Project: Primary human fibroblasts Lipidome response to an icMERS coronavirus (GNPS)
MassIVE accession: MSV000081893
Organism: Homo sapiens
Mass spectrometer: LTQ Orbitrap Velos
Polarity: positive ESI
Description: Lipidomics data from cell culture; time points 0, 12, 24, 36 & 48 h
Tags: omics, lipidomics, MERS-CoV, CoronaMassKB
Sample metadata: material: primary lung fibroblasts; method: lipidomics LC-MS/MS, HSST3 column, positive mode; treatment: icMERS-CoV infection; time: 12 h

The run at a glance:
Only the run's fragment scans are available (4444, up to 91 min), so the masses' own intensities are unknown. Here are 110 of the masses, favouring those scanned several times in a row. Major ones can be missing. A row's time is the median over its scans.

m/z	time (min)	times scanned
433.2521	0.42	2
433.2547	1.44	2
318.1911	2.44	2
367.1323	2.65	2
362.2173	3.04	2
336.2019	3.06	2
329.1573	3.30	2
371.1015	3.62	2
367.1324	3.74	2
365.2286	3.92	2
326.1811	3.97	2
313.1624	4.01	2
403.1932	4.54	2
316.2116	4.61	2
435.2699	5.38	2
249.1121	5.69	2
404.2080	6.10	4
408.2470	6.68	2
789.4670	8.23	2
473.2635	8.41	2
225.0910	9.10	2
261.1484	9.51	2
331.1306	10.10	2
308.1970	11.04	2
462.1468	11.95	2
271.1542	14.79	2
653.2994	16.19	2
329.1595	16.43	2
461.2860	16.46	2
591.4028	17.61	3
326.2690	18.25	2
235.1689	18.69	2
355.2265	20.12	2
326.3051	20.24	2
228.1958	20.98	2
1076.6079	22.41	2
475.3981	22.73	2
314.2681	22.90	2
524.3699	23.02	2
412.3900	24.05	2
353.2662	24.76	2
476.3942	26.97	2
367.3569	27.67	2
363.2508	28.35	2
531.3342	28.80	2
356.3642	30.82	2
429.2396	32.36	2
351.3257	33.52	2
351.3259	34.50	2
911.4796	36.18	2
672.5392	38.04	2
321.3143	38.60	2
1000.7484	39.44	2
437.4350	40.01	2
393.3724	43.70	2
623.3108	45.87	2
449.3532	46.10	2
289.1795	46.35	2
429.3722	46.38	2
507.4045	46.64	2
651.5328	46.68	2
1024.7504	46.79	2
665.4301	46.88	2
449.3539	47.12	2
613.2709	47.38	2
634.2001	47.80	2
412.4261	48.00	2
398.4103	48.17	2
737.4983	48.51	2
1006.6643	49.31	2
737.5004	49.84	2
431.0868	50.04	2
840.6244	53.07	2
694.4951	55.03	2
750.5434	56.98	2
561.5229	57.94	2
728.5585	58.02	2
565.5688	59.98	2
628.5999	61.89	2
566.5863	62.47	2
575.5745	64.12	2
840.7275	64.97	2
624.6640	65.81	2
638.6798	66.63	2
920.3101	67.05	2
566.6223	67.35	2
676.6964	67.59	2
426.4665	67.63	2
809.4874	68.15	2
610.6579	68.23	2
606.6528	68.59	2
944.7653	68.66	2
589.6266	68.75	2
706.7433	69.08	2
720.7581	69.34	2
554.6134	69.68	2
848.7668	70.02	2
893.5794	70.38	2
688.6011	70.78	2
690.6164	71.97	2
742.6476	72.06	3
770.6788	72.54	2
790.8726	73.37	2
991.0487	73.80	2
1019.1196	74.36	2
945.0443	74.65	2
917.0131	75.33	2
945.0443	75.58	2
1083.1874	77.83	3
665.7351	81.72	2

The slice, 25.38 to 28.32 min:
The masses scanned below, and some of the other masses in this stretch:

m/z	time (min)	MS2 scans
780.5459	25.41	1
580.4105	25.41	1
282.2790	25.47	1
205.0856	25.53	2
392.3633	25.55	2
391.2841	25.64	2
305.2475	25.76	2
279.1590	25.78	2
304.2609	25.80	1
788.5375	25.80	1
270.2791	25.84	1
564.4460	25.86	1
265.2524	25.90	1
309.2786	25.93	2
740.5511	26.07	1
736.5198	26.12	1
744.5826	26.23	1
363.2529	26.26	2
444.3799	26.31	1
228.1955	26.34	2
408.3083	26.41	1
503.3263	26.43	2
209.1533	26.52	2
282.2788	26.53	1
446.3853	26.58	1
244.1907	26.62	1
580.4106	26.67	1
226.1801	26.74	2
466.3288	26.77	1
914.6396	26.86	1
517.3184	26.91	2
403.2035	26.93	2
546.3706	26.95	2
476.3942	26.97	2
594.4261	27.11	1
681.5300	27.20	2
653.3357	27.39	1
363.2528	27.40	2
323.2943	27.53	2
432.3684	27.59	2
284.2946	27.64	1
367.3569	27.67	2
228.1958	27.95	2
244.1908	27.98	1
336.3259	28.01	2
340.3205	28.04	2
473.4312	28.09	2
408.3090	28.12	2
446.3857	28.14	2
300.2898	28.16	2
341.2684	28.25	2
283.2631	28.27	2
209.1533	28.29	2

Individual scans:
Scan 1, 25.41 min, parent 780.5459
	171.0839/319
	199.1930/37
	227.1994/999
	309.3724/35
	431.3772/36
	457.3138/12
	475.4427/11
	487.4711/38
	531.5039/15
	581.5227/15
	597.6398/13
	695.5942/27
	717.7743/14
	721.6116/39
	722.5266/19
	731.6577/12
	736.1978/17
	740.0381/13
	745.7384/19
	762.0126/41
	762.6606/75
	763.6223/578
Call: Ion formula probably C40H78NO13+.
Annotated peaks: 227.1994 C14H27O2+

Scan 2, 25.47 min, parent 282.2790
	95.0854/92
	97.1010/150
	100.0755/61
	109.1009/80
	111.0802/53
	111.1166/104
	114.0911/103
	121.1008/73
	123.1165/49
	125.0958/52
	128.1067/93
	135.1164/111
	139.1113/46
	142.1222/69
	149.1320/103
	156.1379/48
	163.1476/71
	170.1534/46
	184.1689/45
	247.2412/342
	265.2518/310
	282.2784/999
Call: Lipid FA 18:1 amide (C18H35NO, [M+H]+), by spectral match. Compound class: fatty acid amide.
Annotated peaks: 282.2784 C18H36NO+ precursor; 265.2518 C18H33O+ (loss of NH3); 247.2412 C18H31+ (loss of H2O + NH3); 184.1689 C11H22NO+ (loss of C7H14); 170.1534 C10H20NO+; 156.1379 C9H18NO+; 149.1320 C11H17+; 142.1222 C8H16NO+; 139.1113 C9H15O+; 135.1164 C10H15+; 128.1067 C7H14NO+; 125.0958 C8H13O+; 123.1165 C9H15+; 121.1008 C9H13+; 114.0911 C6H12NO+; 111.1166 C8H15+; 111.0802 C7H11O+; 109.1009 C8H13+; 100.0755 C5H10NO+; 97.1010 C7H13+; 95.0854 C7H11+

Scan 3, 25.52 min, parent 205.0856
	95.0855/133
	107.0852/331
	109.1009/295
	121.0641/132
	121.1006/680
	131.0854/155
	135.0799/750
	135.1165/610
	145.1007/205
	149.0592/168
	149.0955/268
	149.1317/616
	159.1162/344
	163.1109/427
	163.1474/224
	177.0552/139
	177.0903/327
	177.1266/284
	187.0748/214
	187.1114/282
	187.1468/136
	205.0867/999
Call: Composition C12H13O3+; not identified further.
Annotated peaks: 205.0867 C12H13O3+ precursor; 187.0748 C12H11O2+ (loss of H2O); 177.0903 C11H13O2+ (loss of CO); 177.0552 C10H9O3+ (loss of C2H4); 149.0955 C10H13O+ (loss of C2O2); 149.0592 C9H9O2+ (loss of C3H4O); 135.0799 C9H11O+ (loss of C3H2O2); 131.0854 C10H11+ (loss of C2H2O3); 121.1006 C9H13+ (loss of C3O3); 121.0641 C8H9O+ (loss of C4H4O2); 107.0852 C8H11+ (loss of C4H2O3)

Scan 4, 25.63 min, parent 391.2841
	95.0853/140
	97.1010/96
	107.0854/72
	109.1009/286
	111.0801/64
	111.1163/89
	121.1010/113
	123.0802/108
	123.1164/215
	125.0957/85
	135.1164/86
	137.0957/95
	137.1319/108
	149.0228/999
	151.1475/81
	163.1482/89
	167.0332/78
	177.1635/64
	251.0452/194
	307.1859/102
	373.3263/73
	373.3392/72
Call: C24H39O4+; most likely C24H38O4 as [M+H]+. No structure assigned.
Annotated peaks: 177.1635 C13H21+; 167.0332 C8H7O4+; 163.1482 C12H19+; 151.1475 C11H19+; 149.0228 C8H5O3+; 137.1319 C10H17+; 137.0957 C9H13O+; 135.1164 C10H15+; 125.0957 C8H13O+; 123.1164 C9H15+; 123.0802 C8H11O+; 121.1010 C9H13+; 111.1163 C8H15+; 111.0801 C7H11O+; 109.1009 C8H13+; 107.0854 C8H11+; 97.1010 C7H13+; 95.0853 C7H11+

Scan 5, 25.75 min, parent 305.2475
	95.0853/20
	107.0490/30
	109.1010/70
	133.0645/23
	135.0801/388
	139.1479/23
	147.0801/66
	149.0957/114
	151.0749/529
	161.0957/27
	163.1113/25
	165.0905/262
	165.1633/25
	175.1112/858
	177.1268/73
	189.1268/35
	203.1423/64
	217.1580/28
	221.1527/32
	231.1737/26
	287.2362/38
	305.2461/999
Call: Composition C20H33O2+; not identified further.
Annotated peaks: 305.2461 C20H33O2+ precursor; 287.2362 C20H31O+ (loss of H2O); 203.1423 C14H19O+; 189.1268 C13H17O+; 177.1268 C12H17O+; 175.1112 C12H15O+; 165.0905 C10H13O2+; 151.0749 C9H11O2+; 149.0957 C10H13O+; 147.0801 C10H11O+; 135.0801 C9H11O+; 109.1010 C8H13+

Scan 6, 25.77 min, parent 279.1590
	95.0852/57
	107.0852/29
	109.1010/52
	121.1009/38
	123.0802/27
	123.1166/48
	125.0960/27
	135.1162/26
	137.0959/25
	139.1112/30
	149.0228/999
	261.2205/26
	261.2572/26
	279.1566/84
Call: Formula C16H22O4, ion [M+H]+. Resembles Dibutyl phthalate (CCCCOC(=O)c1ccccc1C(=O)OCCCC) but not peak for peak; possibly an isomer. Compound class: Benzenoids / Benzene and substituted derivatives.
Annotated peaks: 279.1566 C16H23O4+ precursor; 149.0228 C8H5O3+; 139.1112 C9H15O+; 137.0959 C9H13O+; 135.1162 C10H15+; 125.0960 C8H13O+; 123.1166 C9H15+; 123.0802 C8H11O+; 121.1009 C9H13+; 109.1010 C8H13+; 95.0852 C7H11+

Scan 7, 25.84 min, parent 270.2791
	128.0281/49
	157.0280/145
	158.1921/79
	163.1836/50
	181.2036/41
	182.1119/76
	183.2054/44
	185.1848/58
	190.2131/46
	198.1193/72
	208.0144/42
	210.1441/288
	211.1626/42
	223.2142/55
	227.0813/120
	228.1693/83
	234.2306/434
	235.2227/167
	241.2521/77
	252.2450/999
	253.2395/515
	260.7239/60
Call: Ion formula probably C17H36NO+.

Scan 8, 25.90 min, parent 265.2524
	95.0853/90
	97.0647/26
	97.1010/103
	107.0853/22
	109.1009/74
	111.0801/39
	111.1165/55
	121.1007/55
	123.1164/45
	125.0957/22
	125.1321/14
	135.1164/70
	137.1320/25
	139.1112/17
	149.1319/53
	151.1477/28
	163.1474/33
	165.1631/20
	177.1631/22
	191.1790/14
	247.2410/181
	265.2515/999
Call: Composition C18H33O+; not identified further. Likely class: Fatty Acyls.
Annotated peaks: 265.2515 C18H33O+ precursor; 247.2410 C18H31+ (loss of H2O); 191.1790 C14H23+ (loss of C4H10O); 177.1631 C13H21+ (loss of C5H12O); 165.1631 C12H21+; 163.1474 C12H19+; 151.1477 C11H19+; 149.1319 C11H17+; 139.1112 C9H15O+; 137.1320 C10H17+; 135.1164 C10H15+; 125.1321 C9H17+; 125.0957 C8H13O+; 123.1164 C9H15+; 121.1007 C9H13+; 111.1165 C8H15+; 111.0801 C7H11O+; 109.1009 C8H13+; 107.0853 C8H11+; 97.1010 C7H13+; 97.0647 C6H9O+; 95.0853 C7H11+

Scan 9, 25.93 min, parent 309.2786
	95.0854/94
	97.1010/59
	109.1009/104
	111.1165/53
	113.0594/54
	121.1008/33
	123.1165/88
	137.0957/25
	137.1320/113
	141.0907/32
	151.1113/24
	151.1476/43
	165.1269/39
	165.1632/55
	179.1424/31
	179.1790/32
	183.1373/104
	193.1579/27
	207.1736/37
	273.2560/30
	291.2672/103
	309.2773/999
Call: Composition C20H37O2+; not identified further.
Annotated peaks: 309.2773 C20H37O2+ precursor; 291.2672 C20H35O+ (loss of H2O); 273.2560 C20H33+ (loss of 2 H2O); 207.1736 C14H23O+; 193.1579 C13H21O+; 183.1373 C11H19O2+; 179.1790 C13H23+; 179.1424 C12H19O+; 165.1632 C12H21+; 165.1269 C11H17O+; 151.1476 C11H19+; 151.1113 C10H15O+; 141.0907 C8H13O2+; 137.1320 C10H17+; 137.0957 C9H13O+; 123.1165 C9H15+; 121.1008 C9H13+; 113.0594 C6H9O2+; 111.1165 C8H15+; 109.1009 C8H13+; 97.1010 C7H13+; 95.0854 C7H11+

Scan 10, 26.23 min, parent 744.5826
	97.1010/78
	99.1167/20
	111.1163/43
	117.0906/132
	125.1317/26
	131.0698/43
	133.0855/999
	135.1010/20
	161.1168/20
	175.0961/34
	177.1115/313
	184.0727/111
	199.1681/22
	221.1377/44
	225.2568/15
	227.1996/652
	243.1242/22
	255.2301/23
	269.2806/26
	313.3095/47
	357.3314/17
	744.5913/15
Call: [M+NH4]+ of C38H78O12; a weak lead is CCCCCCCCCCCCCCCCOCCOCCOCCOCCOCCOCCOCCOCCOCCOCCOCCO or something close to it. Likely class: Organooxygen compounds.
Annotated peaks: 313.3095 C20H41O2+; 227.1996 C14H27O2+; 221.1377 C10H21O5+; 177.1115 C8H17O4+; 133.0855 C6H13O3+; 131.0698 C6H11O3+; 117.0906 C6H13O2+; 111.1163 C8H15+; 97.1010 C7H13+
Candidates for C38H78O12 [M+NH4]+, with the chance of each: CCCCCCCCCCCCCCCCOCCOCCOCCOCCOCCOCCOCCOCCOCCOCCOCCO 0.47; not listed 0.53

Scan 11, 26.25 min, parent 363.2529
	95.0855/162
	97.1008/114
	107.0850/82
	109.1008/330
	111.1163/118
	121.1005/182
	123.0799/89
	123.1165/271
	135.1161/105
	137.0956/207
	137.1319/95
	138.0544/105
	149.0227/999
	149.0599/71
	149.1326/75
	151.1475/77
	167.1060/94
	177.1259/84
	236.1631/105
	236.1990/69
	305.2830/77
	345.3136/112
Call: C22H35O4+; most likely C22H34O4 as [M+H]+. No structure assigned. Likely class: Benzene and substituted derivatives.
Annotated peaks: 177.1259 C12H17O+; 167.1060 C10H15O2+; 151.1475 C11H19+; 149.1326 C11H17+; 149.0599 C9H9O2+; 149.0227 C8H5O3+; 137.1319 C10H17+; 137.0956 C9H13O+; 135.1161 C10H15+; 123.1165 C9H15+; 123.0799 C8H11O+; 121.1005 C9H13+; 111.1163 C8H15+; 109.1008 C8H13+; 107.0850 C8H11+; 97.1008 C7H13+; 95.0855 C7H11+

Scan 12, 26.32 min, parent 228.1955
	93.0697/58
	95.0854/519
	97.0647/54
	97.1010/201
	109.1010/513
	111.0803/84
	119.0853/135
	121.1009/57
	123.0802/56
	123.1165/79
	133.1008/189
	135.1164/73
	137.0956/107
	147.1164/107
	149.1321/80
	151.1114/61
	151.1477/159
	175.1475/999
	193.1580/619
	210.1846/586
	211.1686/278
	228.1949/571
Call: Composition C13H26NO2+; not identified further. Likely class: Fatty Acyls.
Annotated peaks: 228.1949 C13H26NO2+ precursor; 211.1686 C13H23O2+ (loss of NH3); 210.1846 C13H24NO+ (loss of H2O); 193.1580 C13H21O+ (loss of H2O + NH3); 175.1475 C13H19+ (loss of 2 H2O + NH3); 151.1477 C11H19+ (loss of C2H7NO2); 151.1114 C10H15O+; 149.1321 C11H17+; 147.1164 C11H15+; 135.1164 C10H15+; 133.1008 C10H13+; 123.1165 C9H15+; 123.0802 C8H11O+; 121.1009 C9H13+; 119.0853 C9H11+; 111.0803 C7H11O+; 109.1010 C8H13+; 97.1010 C7H13+; 97.0647 C6H9O+; 95.0854 C7H11+; 93.0697 C7H9+

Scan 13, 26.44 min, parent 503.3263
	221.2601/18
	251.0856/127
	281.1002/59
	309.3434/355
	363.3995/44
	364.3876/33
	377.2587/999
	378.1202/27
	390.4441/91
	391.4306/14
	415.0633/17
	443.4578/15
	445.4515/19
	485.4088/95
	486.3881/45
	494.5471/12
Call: Ion formula probably C30H48O4P+. This scan alone may not settle the call.
Candidates for C30H47O4P [M+H]+, with the chance of each: bis(4-nonylphenyl) hydrogen phosphate, CCCCCCCCCc1ccc(OP(=O)(O)Oc2ccc(CCCCCCCCC)cc2)cc1 0.23; bis[4-(6-methyloctan-3-yl)phenyl] hydrogen phosphate, CCC(C)CCC(CC)c1ccc(OP(=O)(O)Oc2ccc(C(CC)CCC(C)CC)cc2)cc1 0.06; not listed 0.71

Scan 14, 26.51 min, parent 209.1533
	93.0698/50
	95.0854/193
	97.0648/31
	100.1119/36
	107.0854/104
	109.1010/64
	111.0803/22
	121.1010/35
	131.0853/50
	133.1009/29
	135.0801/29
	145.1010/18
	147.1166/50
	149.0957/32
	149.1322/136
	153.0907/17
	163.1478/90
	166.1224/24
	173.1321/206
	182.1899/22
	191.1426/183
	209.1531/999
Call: Composition C13H21O2+; not identified further.
Annotated peaks: 209.1531 C13H21O2+ precursor; 191.1426 C13H19O+ (loss of H2O); 173.1321 C13H17+ (loss of 2 H2O); 163.1478 C12H19+ (loss of CH2O2); 153.0907 C9H13O2+ (loss of C4H8); 149.1322 C11H17+ (loss of C2H4O2); 149.0957 C10H13O+ (loss of C3H8O); 147.1166 C11H15+ (loss of C2H6O2); 145.1010 C11H13+; 135.0801 C9H11O+ (loss of C4H10O); 133.1009 C10H13+ (loss of C3H8O2); 131.0853 C10H11+; 121.1010 C9H13+ (loss of C4H8O2); 111.0803 C7H11O+ (loss of C6H10O); 109.1010 C8H13+; 107.0854 C8H11+; 97.0648 C6H9O+; 95.0854 C7H11+; 93.0698 C7H9+

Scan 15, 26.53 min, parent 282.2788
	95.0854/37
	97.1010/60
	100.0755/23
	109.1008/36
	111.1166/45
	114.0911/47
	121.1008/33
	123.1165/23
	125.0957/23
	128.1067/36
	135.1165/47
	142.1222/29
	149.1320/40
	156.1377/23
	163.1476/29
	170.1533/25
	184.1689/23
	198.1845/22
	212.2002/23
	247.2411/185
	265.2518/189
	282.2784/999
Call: [M+H]+ of FA 18:1 amide, C18H35NO; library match, given at the level the spectrum supports. The chain is known only by its carbons and double bonds. Belongs to fatty acid amide.
Annotated peaks: 282.2784 C18H36NO+ precursor; 265.2518 C18H33O+ (loss of NH3); 247.2411 C18H31+ (loss of H2O + NH3); 212.2002 C13H26NO+ (loss of C5H10); 198.1845 C12H24NO+ (loss of C6H12); 184.1689 C11H22NO+ (loss of C7H14); 170.1533 C10H20NO+; 156.1377 C9H18NO+; 149.1320 C11H17+; 142.1222 C8H16NO+; 135.1165 C10H15+; 128.1067 C7H14NO+; 125.0957 C8H13O+; 123.1165 C9H15+; 121.1008 C9H13+; 114.0911 C6H12NO+; 111.1166 C8H15+; 109.1008 C8H13+; 100.0755 C5H10NO+; 97.1010 C7H13+; 95.0854 C7H11+

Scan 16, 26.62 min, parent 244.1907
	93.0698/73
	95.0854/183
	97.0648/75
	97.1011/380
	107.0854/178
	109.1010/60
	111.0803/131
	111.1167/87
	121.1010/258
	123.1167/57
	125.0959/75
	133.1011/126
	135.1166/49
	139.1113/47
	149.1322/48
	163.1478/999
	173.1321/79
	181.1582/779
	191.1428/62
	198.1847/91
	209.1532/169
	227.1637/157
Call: Composition C13H26NO3+; not identified further.
Annotated peaks: 227.1637 C13H23O3+ (loss of NH3); 209.1532 C13H21O2+ (loss of H2O + NH3); 198.1847 C12H24NO+ (loss of CH2O2); 191.1428 C13H19O+ (loss of 2 H2O + NH3); 181.1582 C12H21O+ (loss of CH5NO2); 173.1321 C13H17+; 163.1478 C12H19+; 149.1322 C11H17+; 139.1113 C9H15O+; 135.1166 C10H15+; 133.1011 C10H13+; 125.0959 C8H13O+; 123.1167 C9H15+; 121.1010 C9H13+; 111.1167 C8H15+; 111.0803 C7H11O+; 109.1010 C8H13+; 107.0854 C8H11+; 97.1011 C7H13+; 97.0648 C6H9O+; 95.0854 C7H11+; 93.0698 C7H9+

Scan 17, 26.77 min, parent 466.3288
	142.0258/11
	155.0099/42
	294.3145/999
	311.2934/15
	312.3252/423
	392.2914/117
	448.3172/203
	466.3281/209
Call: C23H49NO6P+; most likely C23H48NO6P as [M+H]+. No structure assigned. Likely class: Glycerophospholipids.
Annotated peaks: 466.3281 C23H49NO6P+ precursor; 448.3172 C23H47NO5P+ (loss of H2O); 392.2914 C20H43NO4P+ (loss of C3H6O2); 312.3252 C20H42NO+; 294.3145 C20H40N+; 155.0099 C3H8O5P+

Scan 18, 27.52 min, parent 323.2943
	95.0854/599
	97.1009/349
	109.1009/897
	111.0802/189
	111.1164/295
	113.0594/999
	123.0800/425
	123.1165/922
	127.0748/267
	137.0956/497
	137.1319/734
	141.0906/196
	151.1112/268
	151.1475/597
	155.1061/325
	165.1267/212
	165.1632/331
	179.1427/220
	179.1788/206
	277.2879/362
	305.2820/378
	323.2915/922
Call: C21H39O2+; most likely C21H38O2 as [M+H]+. No structure assigned.
Annotated peaks: 323.2915 C21H39O2+ precursor; 305.2820 C21H37O+ (loss of H2O); 277.2879 C20H37+ (loss of CH2O2); 179.1788 C13H23+; 179.1427 C12H19O+; 165.1632 C12H21+; 165.1267 C11H17O+; 155.1061 C9H15O2+; 151.1475 C11H19+; 151.1112 C10H15O+; 141.0906 C8H13O2+; 137.1319 C10H17+; 137.0956 C9H13O+; 127.0748 C7H11O2+; 123.1165 C9H15+; 123.0800 C8H11O+; 113.0594 C6H9O2+; 111.1164 C8H15+; 111.0802 C7H11O+; 109.1009 C8H13+; 97.1009 C7H13+; 95.0854 C7H11+

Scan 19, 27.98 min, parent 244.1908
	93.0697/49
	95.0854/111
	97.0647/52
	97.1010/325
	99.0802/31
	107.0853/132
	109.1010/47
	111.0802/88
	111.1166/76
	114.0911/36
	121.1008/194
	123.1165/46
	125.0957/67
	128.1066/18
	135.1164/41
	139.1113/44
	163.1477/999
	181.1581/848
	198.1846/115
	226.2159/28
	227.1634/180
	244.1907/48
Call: Composition C13H26NO3+; not identified further.
Annotated peaks: 244.1907 C13H26NO3+ precursor; 227.1634 C13H23O3+ (loss of NH3); 198.1846 C12H24NO+ (loss of CH2O2); 181.1581 C12H21O+ (loss of CH5NO2); 163.1477 C12H19+; 139.1113 C9H15O+; 135.1164 C10H15+; 125.0957 C8H13O+; 123.1165 C9H15+; 121.1008 C9H13+; 111.1166 C8H15+; 111.0802 C7H11O+; 109.1010 C8H13+; 107.0853 C8H11+; 97.1010 C7H13+; 97.0647 C6H9O+; 95.0854 C7H11+; 93.0697 C7H9+

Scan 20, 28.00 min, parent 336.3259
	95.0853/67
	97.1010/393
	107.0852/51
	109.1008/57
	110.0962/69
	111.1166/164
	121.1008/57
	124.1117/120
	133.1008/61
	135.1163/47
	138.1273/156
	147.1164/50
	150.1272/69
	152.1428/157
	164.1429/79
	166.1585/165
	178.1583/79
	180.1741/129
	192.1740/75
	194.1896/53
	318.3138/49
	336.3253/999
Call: C22H42NO+; most likely C22H41NO as [M+H]+. No structure assigned.
Annotated peaks: 336.3253 C22H42NO+ precursor; 318.3138 C22H40N+ (loss of H2O); 194.1896 C13H24N+; 192.1740 C13H22N+; 180.1741 C12H22N+; 178.1583 C12H20N+; 166.1585 C11H20N+; 164.1429 C11H18N+; 152.1428 C10H18N+; 150.1272 C10H16N+; 147.1164 C11H15+; 138.1273 C9H16N+; 135.1163 C10H15+; 133.1008 C10H13+; 124.1117 C8H14N+; 121.1008 C9H13+; 111.1166 C8H15+; 110.0962 C7H12N+; 109.1008 C8H13+; 107.0852 C8H11+; 97.1010 C7H13+; 95.0853 C7H11+

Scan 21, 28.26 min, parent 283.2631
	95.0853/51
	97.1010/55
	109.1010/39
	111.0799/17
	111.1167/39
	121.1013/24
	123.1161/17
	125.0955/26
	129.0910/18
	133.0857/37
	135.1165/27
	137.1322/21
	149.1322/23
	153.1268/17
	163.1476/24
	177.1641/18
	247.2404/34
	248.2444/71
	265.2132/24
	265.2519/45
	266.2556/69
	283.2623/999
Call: C18H35O2+; most likely C18H34O2 as [M+H]+. No structure assigned.
Annotated peaks: 283.2623 C18H35O2+ precursor; 265.2519 C18H33O+ (loss of H2O); 247.2404 C18H31+ (loss of 2 H2O); 153.1268 C10H17O+; 149.1322 C11H17+; 137.1322 C10H17+; 135.1165 C10H15+; 129.0910 C7H13O2+; 125.0955 C8H13O+; 123.1161 C9H15+; 121.1013 C9H13+; 111.1167 C8H15+; 111.0799 C7H11O+; 109.1010 C8H13+; 97.1010 C7H13+; 95.0853 C7H11+

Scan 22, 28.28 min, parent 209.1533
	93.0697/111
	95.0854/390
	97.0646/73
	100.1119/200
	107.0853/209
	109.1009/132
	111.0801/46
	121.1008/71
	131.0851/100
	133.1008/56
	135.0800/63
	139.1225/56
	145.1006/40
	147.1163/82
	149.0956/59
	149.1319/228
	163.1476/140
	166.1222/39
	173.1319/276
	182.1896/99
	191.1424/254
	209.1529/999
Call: C13H21O2+; most likely C13H20O2 as [M+H]+. No structure assigned.
Annotated peaks: 209.1529 C13H21O2+ precursor; 191.1424 C13H19O+ (loss of H2O); 173.1319 C13H17+ (loss of 2 H2O); 163.1476 C12H19+ (loss of CH2O2); 149.1319 C11H17+ (loss of C2H4O2); 149.0956 C10H13O+ (loss of C3H8O); 147.1163 C11H15+ (loss of C2H6O2); 145.1006 C11H13+; 135.0800 C9H11O+ (loss of C4H10O); 133.1008 C10H13+ (loss of C3H8O2); 131.0851 C10H11+; 121.1008 C9H13+ (loss of C4H8O2); 111.0801 C7H11O+ (loss of C6H10O); 109.1009 C8H13+; 107.0853 C8H11+; 97.0646 C6H9O+; 95.0854 C7H11+; 93.0697 C7H9+

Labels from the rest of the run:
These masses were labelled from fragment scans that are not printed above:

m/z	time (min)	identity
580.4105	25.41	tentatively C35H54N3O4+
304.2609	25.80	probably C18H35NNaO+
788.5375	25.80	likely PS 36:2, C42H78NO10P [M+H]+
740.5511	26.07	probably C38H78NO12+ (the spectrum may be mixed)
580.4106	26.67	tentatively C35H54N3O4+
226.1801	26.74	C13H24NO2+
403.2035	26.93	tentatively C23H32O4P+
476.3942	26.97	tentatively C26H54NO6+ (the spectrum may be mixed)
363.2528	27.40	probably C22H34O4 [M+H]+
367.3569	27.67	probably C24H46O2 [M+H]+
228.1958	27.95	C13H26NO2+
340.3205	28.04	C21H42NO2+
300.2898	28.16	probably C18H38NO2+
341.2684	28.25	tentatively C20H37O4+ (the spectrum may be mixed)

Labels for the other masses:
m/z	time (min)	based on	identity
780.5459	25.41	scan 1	tentatively C40H78NO13+
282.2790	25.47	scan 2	putatively FA 18:1 amide, C18H35NO [M+H]+, usually a lab contaminant
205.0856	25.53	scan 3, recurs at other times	C12H13O3+ (perhaps background, or a peak's tail)
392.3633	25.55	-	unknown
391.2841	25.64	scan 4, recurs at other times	probably C24H38O4 [M+H]+ (perhaps background, or a peak's tail)
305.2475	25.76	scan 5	C20H33O2+
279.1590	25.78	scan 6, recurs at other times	tentatively Dibutyl phthalate or an isomer, C16H22O4 [M+H]+, usually a lab contaminant (perhaps background, or a peak's tail)
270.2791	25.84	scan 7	tentatively C17H36NO+
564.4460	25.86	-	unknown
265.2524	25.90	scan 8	C18H33O+
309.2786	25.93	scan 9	C20H37O2+
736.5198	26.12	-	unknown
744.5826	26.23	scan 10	tentatively CCCCCCCCCCCCCCCCOCCOCCOCCOCCOCCOCCOCCOCCOCCOCCOCCO or an isomer, C38H78O12 [M+NH4]+, usually a lab contaminant
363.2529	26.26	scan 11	probably C22H34O4 [M+H]+
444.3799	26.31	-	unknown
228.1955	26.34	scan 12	C13H26NO2+
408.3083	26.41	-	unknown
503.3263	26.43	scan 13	tentatively C30H48O4P+
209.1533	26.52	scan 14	C13H21O2+
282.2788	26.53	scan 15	putatively FA 18:1 amide, C18H35NO [M+H]+, usually a lab contaminant
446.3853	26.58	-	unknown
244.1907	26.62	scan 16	C13H26NO3+
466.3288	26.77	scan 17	probably C23H48NO6P [M+H]+
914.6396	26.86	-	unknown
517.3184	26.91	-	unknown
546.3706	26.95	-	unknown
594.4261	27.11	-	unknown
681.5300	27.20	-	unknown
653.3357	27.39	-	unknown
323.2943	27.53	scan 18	probably C21H38O2 [M+H]+
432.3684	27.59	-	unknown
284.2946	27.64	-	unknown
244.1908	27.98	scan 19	C13H26NO3+
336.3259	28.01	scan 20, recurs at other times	probably C22H41NO [M+H]+ (perhaps background, or a peak's tail)
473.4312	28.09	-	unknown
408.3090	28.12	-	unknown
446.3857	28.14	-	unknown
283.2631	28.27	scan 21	probably C18H34O2 [M+H]+
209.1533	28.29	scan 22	probably C13H20O2 [M+H]+